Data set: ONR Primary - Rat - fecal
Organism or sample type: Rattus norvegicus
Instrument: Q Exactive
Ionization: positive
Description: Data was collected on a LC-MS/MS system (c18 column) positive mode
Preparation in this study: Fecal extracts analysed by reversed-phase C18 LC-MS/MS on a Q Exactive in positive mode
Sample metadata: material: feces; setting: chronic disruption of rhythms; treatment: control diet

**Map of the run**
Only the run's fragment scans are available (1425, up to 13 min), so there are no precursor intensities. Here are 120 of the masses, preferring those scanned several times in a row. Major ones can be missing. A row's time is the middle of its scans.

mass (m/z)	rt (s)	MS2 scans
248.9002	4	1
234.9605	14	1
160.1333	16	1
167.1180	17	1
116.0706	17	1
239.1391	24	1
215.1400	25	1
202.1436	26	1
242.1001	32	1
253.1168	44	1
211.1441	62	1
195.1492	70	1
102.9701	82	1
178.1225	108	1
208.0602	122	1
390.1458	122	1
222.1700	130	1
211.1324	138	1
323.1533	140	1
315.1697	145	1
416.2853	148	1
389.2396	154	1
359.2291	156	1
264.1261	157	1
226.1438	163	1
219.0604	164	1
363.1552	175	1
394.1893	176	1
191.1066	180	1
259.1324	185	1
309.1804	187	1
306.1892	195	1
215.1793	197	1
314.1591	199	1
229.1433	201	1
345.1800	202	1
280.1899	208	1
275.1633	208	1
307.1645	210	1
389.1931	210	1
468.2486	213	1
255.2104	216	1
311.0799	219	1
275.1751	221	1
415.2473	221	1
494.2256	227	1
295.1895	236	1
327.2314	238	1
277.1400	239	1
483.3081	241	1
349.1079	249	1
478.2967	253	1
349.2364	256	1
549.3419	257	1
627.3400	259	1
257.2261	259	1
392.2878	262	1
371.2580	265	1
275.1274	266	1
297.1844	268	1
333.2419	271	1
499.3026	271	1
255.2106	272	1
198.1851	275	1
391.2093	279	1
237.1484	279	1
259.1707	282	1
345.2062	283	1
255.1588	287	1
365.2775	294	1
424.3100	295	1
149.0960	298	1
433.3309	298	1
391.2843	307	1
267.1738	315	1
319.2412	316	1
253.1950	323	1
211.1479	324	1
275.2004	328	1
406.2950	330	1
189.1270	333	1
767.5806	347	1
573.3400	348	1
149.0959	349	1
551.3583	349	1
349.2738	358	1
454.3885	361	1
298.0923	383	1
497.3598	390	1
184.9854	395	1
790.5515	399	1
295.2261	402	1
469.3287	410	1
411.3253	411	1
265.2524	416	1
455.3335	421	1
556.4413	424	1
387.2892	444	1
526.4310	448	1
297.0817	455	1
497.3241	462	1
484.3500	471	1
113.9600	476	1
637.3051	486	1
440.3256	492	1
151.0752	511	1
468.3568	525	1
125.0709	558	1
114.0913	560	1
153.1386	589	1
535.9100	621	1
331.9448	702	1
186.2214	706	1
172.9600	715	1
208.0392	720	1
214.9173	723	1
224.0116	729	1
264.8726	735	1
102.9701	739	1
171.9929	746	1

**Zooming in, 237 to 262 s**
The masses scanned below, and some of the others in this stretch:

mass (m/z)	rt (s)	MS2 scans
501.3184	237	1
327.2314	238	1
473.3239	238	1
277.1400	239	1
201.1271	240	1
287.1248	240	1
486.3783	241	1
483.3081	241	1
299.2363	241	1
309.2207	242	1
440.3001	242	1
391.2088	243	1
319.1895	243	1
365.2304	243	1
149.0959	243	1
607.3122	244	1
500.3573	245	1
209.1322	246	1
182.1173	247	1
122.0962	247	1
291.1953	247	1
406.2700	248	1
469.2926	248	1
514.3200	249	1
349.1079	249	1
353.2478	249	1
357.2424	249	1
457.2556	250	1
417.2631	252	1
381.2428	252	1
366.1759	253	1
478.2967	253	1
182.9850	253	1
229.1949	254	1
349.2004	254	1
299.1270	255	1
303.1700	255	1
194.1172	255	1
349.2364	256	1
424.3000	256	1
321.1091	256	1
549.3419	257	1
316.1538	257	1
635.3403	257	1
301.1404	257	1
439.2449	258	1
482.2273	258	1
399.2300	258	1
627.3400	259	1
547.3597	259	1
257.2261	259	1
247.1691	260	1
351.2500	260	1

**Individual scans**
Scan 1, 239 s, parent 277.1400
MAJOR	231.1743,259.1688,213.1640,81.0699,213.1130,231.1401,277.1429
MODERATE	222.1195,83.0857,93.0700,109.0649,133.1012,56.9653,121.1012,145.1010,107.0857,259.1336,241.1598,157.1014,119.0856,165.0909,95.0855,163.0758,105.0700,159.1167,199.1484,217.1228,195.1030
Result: Ion formula probably C14H22NaO4+. This ion alone may not settle the call. (p = 0.84).
Fragment ions:
m/z 81.0699 C6H9+
m/z 83.0857 C6H11+
m/z 93.0700 C7H9+
m/z 95.0855 C7H11+
m/z 105.0700 C8H9+
m/z 107.0857 C8H11+
m/z 109.0649 C7H9O+
m/z 119.0856 C9H11+
m/z 121.1012 C9H13+
m/z 133.1012 C10H13+
m/z 145.1010 C11H13+
m/z 157.1014 C12H13+
m/z 159.1167 C12H15+
m/z 163.0758 C10H11O2+
m/z 165.0909 C10H13O2+
m/z 213.1130 C11H17O4+ loss of C3H5Na
m/z 217.1228 C14H17O2+
m/z 277.1429 C14H22NaO4+ precursor

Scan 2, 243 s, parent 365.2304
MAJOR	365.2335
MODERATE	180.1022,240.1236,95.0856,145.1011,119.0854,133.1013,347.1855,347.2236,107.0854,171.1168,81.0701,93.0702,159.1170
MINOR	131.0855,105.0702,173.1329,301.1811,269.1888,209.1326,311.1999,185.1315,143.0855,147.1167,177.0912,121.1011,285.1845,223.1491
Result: Ion C21H33O5+, likely [M+H]+ of C21H32O5; structure open. (p = 0.71).
Candidates for C21H32O5 [M+H]+, with the chance of each:
Tetrahydrocortisone, CC12CCC(O)CC1CCC1C2C(=O)CC2(C)C1CCC2(O)C(=O)CO 0.17
3a,11b,21-Trihydroxy-20-oxo-5b-pregnan-18-al, CC12CCC(O)CC1CCC1C2C(O)CC2(C=O)C(C(=O)CO)CCC12 0.05
Tetrahydroaldosterone, CC12CCC(O)CC1CCC1C2C2CC3(C(O)O2)C(C(=O)CO)CCC13 0.04
other 0.74
Fragment ions:
m/z 81.0701 C6H9+
m/z 93.0702 C7H9+
m/z 95.0856 C7H11+
m/z 105.0702 C8H9+
m/z 107.0854 C8H11+
m/z 119.0854 C9H11+
m/z 121.1011 C9H13+
m/z 131.0855 C10H11+
m/z 133.1013 C10H13+
m/z 143.0855 C11H11+
m/z 145.1011 C11H13+
m/z 147.1167 C11H15+
m/z 159.1170 C12H15+
m/z 171.1168 C13H15+
m/z 173.1329 C13H17+
m/z 177.0912 C11H13O2+
m/z 285.1845 C19H25O2+
m/z 301.1811 C19H25O3+
m/z 311.1999 C21H27O2+ loss of 3 H2O
m/z 365.2335 C21H33O5+ precursor

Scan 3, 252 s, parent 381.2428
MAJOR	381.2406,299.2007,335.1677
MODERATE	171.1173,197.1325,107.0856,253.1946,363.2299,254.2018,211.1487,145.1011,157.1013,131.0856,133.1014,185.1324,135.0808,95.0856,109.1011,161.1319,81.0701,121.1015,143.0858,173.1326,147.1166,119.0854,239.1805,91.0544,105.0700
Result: Ion formula probably C25H33O3+. (p = 0.69).
Fragment ions:
m/z 81.0701 C6H9+
m/z 91.0544 C7H7+
m/z 95.0856 C7H11+
m/z 105.0700 C8H9+
m/z 107.0856 C8H11+
m/z 109.1011 C8H13+
m/z 119.0854 C9H11+
m/z 121.1015 C9H13+
m/z 131.0856 C10H11+
m/z 133.1014 C10H13+
m/z 135.0808 C9H11O+
m/z 143.0858 C11H11+
m/z 145.1011 C11H13+
m/z 147.1166 C11H15+
m/z 157.1013 C12H13+
m/z 161.1319 C12H17+
m/z 171.1173 C13H15+
m/z 173.1326 C13H17+
m/z 185.1324 C14H17+
m/z 197.1325 C15H17+
m/z 211.1487 C16H19+
m/z 239.1805 C18H23+
m/z 253.1946 C19H25+
m/z 299.2007 C20H27O2+ loss of C5H6O
m/z 381.2406 C25H33O3+ precursor

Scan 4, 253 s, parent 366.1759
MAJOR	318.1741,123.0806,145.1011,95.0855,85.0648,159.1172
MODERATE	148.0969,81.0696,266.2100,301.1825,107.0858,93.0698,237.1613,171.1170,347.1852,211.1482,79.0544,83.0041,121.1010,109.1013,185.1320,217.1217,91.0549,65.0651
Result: Ion formula probably C15H28NO9+. This spectrum alone may not be enough to confirm it. (p = 0.56).
Fragment ions:
m/z 79.0544 C6H7+
m/z 81.0696 C6H9+
m/z 85.0648 C5H9O+
m/z 91.0549 C7H7+
m/z 93.0698 C7H9+
m/z 95.0855 C7H11+
m/z 107.0858 C8H11+
m/z 109.1013 C8H13+
m/z 121.1010 C9H13+
m/z 123.0806 C8H11O+
m/z 145.1011 C11H13+
m/z 148.0969 C6H14NO3+
m/z 159.1172 C12H15+
m/z 171.1170 C13H15+
m/z 185.1320 C14H17+
m/z 217.1217 C14H17O2+

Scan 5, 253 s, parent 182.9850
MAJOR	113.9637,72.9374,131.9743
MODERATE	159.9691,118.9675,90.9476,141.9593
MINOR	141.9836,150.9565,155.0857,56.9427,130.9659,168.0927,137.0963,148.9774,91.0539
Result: Likely inorganic or metal-containing ion. (p = 0.80)

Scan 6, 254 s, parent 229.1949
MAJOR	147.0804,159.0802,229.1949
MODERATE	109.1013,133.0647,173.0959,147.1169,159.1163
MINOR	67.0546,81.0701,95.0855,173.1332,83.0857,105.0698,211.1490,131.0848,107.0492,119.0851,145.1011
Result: Ion formula probably C17H25+. Some main peaks are unassigned, so the spectrum may be mixed.

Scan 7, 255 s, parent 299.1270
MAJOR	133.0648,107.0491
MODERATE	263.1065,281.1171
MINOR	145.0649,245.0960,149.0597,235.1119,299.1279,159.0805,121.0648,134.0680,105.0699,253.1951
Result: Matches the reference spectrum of Enterolactone. Formula C18H18O4, ion [M+H]+, structure c1ccc(CC2C(=O)OCC2Cc2cccc(O)c2)cc1O. Compound class: Lignans, neolignans and related compounds / Furanoid lignans.
Fragment ions:
m/z 105.0699 C8H9+
m/z 107.0491 C7H7O+ from *Cc1cccc(O)c1
m/z 121.0648 C8H9O+
m/z 133.0648 C9H9O+
m/z 145.0649 C10H9O+
m/z 149.0597 C9H9O2+
m/z 159.0805 C11H11O+
m/z 235.1119 C17H15O+ loss of CH2O2 + H2O
m/z 245.0960 C18H13O+ loss of 3 H2O
m/z 263.1065 C18H15O2+ loss of 2 H2O
m/z 281.1171 C18H17O3+ loss of H2O
m/z 299.1279 C18H19O4+ precursor

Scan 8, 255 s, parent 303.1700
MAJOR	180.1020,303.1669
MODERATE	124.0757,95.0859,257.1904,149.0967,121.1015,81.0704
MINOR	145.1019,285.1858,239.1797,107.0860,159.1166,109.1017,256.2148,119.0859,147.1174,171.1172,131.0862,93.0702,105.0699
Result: Ion C17H23N2O3+, likely [M+H]+ of C17H22N2O3; structure open. This scan alone may not settle the call. (p = 0.73).
Fragment ions:
m/z 81.0704 C6H9+
m/z 93.0702 C7H9+
m/z 95.0859 C7H11+
m/z 105.0699 C8H9+
m/z 107.0860 C8H11+
m/z 109.1017 C8H13+
m/z 119.0859 C9H11+
m/z 121.1015 C9H13+
m/z 124.0757 C7H10NO+
m/z 131.0862 C10H11+
m/z 145.1019 C11H13+
m/z 147.1174 C11H15+
m/z 149.0967 C10H13O+
m/z 159.1166 C12H15+
m/z 171.1172 C13H15+
m/z 180.1020 C10H14NO2+
m/z 303.1669 C17H23N2O3+ precursor

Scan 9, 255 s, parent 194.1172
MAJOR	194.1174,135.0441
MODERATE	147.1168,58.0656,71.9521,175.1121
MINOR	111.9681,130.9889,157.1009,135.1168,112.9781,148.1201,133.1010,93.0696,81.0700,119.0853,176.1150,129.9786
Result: Ion C11H16NO2+, likely [M+H]+ of C11H15NO2; structure open. (p = 0.80).
Fragment ions:
m/z 58.0656 C3H8N+
m/z 81.0700 C6H9+
m/z 93.0696 C7H9+
m/z 119.0853 C9H11+ loss of C2H5NO2
m/z 133.1010 C10H13+ loss of CH3NO2
m/z 135.0441 C8H7O2+ loss of C3H9N
m/z 135.1168 C10H15+ loss of CHNO2
m/z 194.1174 C11H16NO2+ precursor

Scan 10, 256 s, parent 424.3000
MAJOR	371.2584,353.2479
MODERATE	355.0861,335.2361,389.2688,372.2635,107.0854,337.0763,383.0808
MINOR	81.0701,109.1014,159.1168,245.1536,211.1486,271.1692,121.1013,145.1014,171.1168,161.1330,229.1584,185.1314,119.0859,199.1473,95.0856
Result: Low-mass fragments fit 171.1168 C13H15+, 161.1330 C12H17+, 159.1168 C12H15+, 145.1014 C11H13+, 121.1013 C9H13+, 109.1014 C8H13+, 107.0854 C8H11+, 81.0701 C6H9+. Formula: undetermined. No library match.

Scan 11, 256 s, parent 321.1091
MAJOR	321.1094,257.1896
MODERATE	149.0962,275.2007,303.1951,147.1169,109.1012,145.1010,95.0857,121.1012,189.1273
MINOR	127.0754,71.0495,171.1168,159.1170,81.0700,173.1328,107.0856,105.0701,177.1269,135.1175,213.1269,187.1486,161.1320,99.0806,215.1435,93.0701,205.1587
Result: Appears at about the same time as scan 7, and the two masses fit one molecule, C18H18O4, as [M+H]+ there and [M+Na]+ here. The ion is then C18H18NaO4+.
Candidates for C18H18O4 [M+Na]+, with the chance of each:
metochalcone, COc1ccc(C=CC(=O)c2ccc(OC)cc2OC)cc1 0.21
5,7-dimethoxy-8-methyl-2-phenyl-2,3-dihydrochromen-4-one, COc1cc(OC)c2c(c1C)OC(c1ccccc1)CC2=O 0.03
other 0.76
Fragment ions:
m/z 71.0495 C4H7O+
m/z 81.0700 C6H9+
m/z 93.0701 C7H9+
m/z 95.0857 C7H11+
m/z 99.0806 C6H11O+
m/z 105.0701 C8H9+
m/z 107.0856 C8H11+
m/z 109.1012 C8H13+
m/z 121.1012 C9H13+
m/z 127.0754 C7H11O2+
m/z 135.1175 C10H15+
m/z 145.1010 C11H13+
m/z 147.1169 C11H15+
m/z 149.0962 C10H13O+
m/z 159.1170 C12H15+
m/z 171.1168 C13H15+
m/z 213.1269 C15H17O+
m/z 321.1094 C18H18NaO4+ precursor

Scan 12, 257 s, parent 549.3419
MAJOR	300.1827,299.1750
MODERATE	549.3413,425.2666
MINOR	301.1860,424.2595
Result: Ion formula probably C32H45N4O4+. (p = 0.89). Class: Tetrapyrroles and derivatives. This scan alone may not settle the call.
Fragment ions:
m/z 299.1750 C18H23N2O2+
m/z 300.1827 C18H24N2O2+•
m/z 424.2595 C25H34N3O3+
m/z 425.2666 C25H35N3O3+•
m/z 549.3413 C32H45N4O4+ precursor

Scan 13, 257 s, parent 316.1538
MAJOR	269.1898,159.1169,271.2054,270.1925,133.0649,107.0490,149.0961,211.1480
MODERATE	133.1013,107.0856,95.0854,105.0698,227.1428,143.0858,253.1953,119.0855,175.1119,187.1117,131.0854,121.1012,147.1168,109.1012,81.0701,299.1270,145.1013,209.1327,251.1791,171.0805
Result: Appears at about the same time as scan 7, and together they fit one molecule, C18H18O4, as [M+H]+ there and [M+NH4]+ here. That would make the ion C18H22NO4+.
Fragment ions:
m/z 81.0701 C6H9+
m/z 95.0854 C7H11+
m/z 105.0698 C8H9+
m/z 107.0490 C7H7O+
m/z 107.0856 C8H11+
m/z 109.1012 C8H13+
m/z 119.0855 C9H11+
m/z 121.1012 C9H13+
m/z 131.0854 C10H11+
m/z 133.0649 C9H9O+
m/z 133.1013 C10H13+
m/z 143.0858 C11H11+
m/z 145.1013 C11H13+
m/z 147.1168 C11H15+
m/z 149.0961 C10H13O+
m/z 159.1169 C12H15+
m/z 171.0805 C12H11O+
m/z 175.1119 C12H15O+
m/z 187.1117 C13H15O+
m/z 209.1327 C16H17+
m/z 211.1480 C16H19+
m/z 227.1428 C16H19O+ loss of C2H3NO3
m/z 299.1270 C18H19O4+ loss of NH3

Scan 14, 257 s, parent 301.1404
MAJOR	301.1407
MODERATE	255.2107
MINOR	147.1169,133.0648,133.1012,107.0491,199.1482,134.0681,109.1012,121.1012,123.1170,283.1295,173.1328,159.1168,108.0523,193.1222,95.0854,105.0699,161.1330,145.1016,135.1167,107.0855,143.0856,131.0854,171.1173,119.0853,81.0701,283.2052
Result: Ion C16H22NaO4+, likely [M+Na]+ of C16H22O4; structure open. (p = 0.80).
Fragment ions:
m/z 81.0701 C6H9+
m/z 95.0854 C7H11+
m/z 105.0699 C8H9+
m/z 107.0491 C7H7O+
m/z 107.0855 C8H11+
m/z 109.1012 C8H13+
m/z 119.0853 C9H11+
m/z 121.1012 C9H13+
m/z 123.1170 C9H15+
m/z 131.0854 C10H11+
m/z 133.0648 C9H9O+
m/z 133.1012 C10H13+
m/z 135.1167 C10H15+
m/z 143.0856 C11H11+
m/z 145.1016 C11H13+
m/z 147.1169 C11H15+
m/z 159.1168 C12H15+
m/z 161.1330 C12H17+
m/z 171.1173 C13H15+
m/z 173.1328 C13H17+
m/z 193.1222 C12H17O2+
m/z 199.1482 C15H19+
m/z 283.1295 C16H20NaO3+ loss of H2O
m/z 301.1407 C16H22NaO4+ precursor

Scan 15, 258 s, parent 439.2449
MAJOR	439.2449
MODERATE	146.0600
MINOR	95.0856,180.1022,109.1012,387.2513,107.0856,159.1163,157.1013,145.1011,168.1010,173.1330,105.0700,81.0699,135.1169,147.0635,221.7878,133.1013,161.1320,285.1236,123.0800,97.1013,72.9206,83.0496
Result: Composition C25H36NaO5+; not identified further. This ion alone may not settle the call.

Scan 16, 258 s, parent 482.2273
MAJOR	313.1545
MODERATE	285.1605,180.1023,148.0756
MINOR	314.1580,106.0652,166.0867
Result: Low-mass fragments fit 166.0867 C9H12NO2+, 106.0652 C7H8N+. Tentative formulas, best first: C22H38NNaO7P+ 0.35. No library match.

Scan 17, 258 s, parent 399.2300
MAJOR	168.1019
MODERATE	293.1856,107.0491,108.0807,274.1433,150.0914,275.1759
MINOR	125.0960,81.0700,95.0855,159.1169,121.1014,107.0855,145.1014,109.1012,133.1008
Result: Low-mass fragments fit 159.1169 C12H15+, 150.0914 C9H12NO+, 125.0960 C8H13O+, 108.0807 C7H10N+, 107.0491 C7H7O+, 95.0855 C7H11+, 81.0700 C6H9+. Tentative formulas, best first: C20H35N2O4S+ 0.11. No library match.

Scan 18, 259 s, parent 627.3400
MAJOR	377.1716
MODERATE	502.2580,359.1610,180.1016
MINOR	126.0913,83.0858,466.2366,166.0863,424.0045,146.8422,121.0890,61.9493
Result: Ion formula probably C33H47N4O8+. (p = 0.63).
Fragment ions:
m/z 83.0858 C6H11+
m/z 126.0913 C7H12NO+
m/z 166.0863 C9H12NO2+
m/z 180.1016 C10H14NO2+
m/z 359.1610 C19H23N2O5+
m/z 377.1716 C19H25N2O6+
m/z 466.2366 C31H32NO3+
m/z 502.2580 C31H36NO5+

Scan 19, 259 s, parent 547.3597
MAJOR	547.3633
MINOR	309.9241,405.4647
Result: Ion formula probably C30H52NaO7+. This scan alone may not settle the call.

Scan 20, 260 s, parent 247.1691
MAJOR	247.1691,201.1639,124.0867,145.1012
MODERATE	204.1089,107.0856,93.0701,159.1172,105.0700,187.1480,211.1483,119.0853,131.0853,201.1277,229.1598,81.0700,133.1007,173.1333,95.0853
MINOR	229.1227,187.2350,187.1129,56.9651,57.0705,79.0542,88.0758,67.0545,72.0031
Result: Composition C16H23O2+; not identified further. This scan alone may not settle the call. (p = 0.98).
Fragment ions:
m/z 57.0705 C4H9+
m/z 67.0545 C5H7+
m/z 79.0542 C6H7+
m/z 81.0700 C6H9+
m/z 93.0701 C7H9+
m/z 95.0853 C7H11+
m/z 105.0700 C8H9+
m/z 107.0856 C8H11+
m/z 119.0853 C9H11+
m/z 131.0853 C10H11+
m/z 133.1007 C10H13+
m/z 145.1012 C11H13+
m/z 159.1172 C12H15+ loss of C4H8O2
m/z 173.1333 C13H17+ loss of C3H6O2
m/z 187.1480 C14H19+ loss of C2H4O2
m/z 201.1277 C14H17O+ loss of C2H6O
m/z 201.1639 C15H21+ loss of CH2O2
m/z 211.1483 C16H19+ loss of 2 H2O
m/z 229.1598 C16H21O+ loss of H2O
m/z 247.1691 C16H23O2+ precursor

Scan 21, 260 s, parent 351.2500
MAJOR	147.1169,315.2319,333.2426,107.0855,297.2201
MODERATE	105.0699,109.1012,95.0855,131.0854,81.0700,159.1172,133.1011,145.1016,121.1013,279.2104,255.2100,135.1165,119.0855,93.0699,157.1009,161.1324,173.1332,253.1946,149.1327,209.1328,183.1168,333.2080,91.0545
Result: Low-mass fragments fit 149.1327 C11H17+, 147.1169 C11H15+, 145.1016 C11H13+, 135.1165 C10H15+, 133.1011 C10H13+, 131.0854 C10H11+, 121.1013 C9H13+, 119.0855 C9H11+, 109.1012 C8H13+, 107.0855 C8H11+, 105.0699 C8H9+, 95.0855 C7H11+, 93.0699 C7H9+, 91.0545 C7H7+, 81.0700 C6H9+. Formula: undetermined. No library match.

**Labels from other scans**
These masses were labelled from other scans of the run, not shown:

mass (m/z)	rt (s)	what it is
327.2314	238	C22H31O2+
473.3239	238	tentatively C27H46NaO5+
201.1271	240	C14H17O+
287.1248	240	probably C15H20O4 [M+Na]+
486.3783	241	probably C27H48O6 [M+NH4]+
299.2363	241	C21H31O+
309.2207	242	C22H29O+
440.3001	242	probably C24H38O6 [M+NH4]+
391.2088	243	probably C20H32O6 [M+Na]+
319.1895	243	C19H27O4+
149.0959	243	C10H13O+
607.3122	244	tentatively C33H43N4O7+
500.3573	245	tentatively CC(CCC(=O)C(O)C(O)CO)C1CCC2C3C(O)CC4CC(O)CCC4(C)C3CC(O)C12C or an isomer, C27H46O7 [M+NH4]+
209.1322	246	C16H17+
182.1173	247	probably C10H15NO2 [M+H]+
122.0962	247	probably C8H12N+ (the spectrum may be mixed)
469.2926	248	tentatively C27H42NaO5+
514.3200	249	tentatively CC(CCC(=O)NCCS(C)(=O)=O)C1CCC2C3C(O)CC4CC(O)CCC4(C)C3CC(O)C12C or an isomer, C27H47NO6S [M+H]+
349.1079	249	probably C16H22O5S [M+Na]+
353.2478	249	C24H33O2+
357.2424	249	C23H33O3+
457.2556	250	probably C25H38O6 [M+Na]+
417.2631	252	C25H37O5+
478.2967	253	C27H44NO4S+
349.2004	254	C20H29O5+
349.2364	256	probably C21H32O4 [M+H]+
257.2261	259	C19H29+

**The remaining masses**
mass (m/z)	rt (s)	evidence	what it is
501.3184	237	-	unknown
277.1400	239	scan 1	tentatively C14H22NaO4+
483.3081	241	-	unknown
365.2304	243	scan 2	probably C21H32O5 [M+H]+
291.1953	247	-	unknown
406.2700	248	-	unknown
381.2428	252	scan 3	tentatively C25H33O3+
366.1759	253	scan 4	tentatively C15H28NO9+
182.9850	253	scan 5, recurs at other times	probably an inorganic or metal-containing ion (perhaps background, or a peak's tail)
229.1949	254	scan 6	tentatively C17H25+ (the spectrum may be mixed)
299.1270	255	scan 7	putatively Enterolactone, C18H18O4 [M+H]+
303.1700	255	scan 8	probably C17H22N2O3 [M+H]+
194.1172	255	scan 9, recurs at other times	probably C11H15NO2 [M+H]+ (perhaps background, or a peak's tail)
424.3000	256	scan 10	unknown
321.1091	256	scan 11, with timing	probably [M+Na]+ of the molecule that gives 299.1270 (putatively Enterolactone)
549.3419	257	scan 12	tentatively C32H45N4O4+
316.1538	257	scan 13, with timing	probably [M+NH4]+ of the molecule that gives 299.1270 (putatively Enterolactone)
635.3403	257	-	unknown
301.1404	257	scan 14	probably C16H22O4 [M+Na]+
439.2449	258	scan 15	probably C25H36NaO5+
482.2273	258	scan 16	unknown
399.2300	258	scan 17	unknown
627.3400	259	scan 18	tentatively C33H47N4O8+
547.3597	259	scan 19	tentatively C30H52NaO7+
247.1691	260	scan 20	probably C16H23O2+
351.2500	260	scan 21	unknown

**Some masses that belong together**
- At 255 s, 3 masses probably come from one molecule, putatively Enterolactone (C18H18O4): 299.1270 [M+H]+, 321.1091 [M+Na]+ and 316.1538 [M+NH4]+.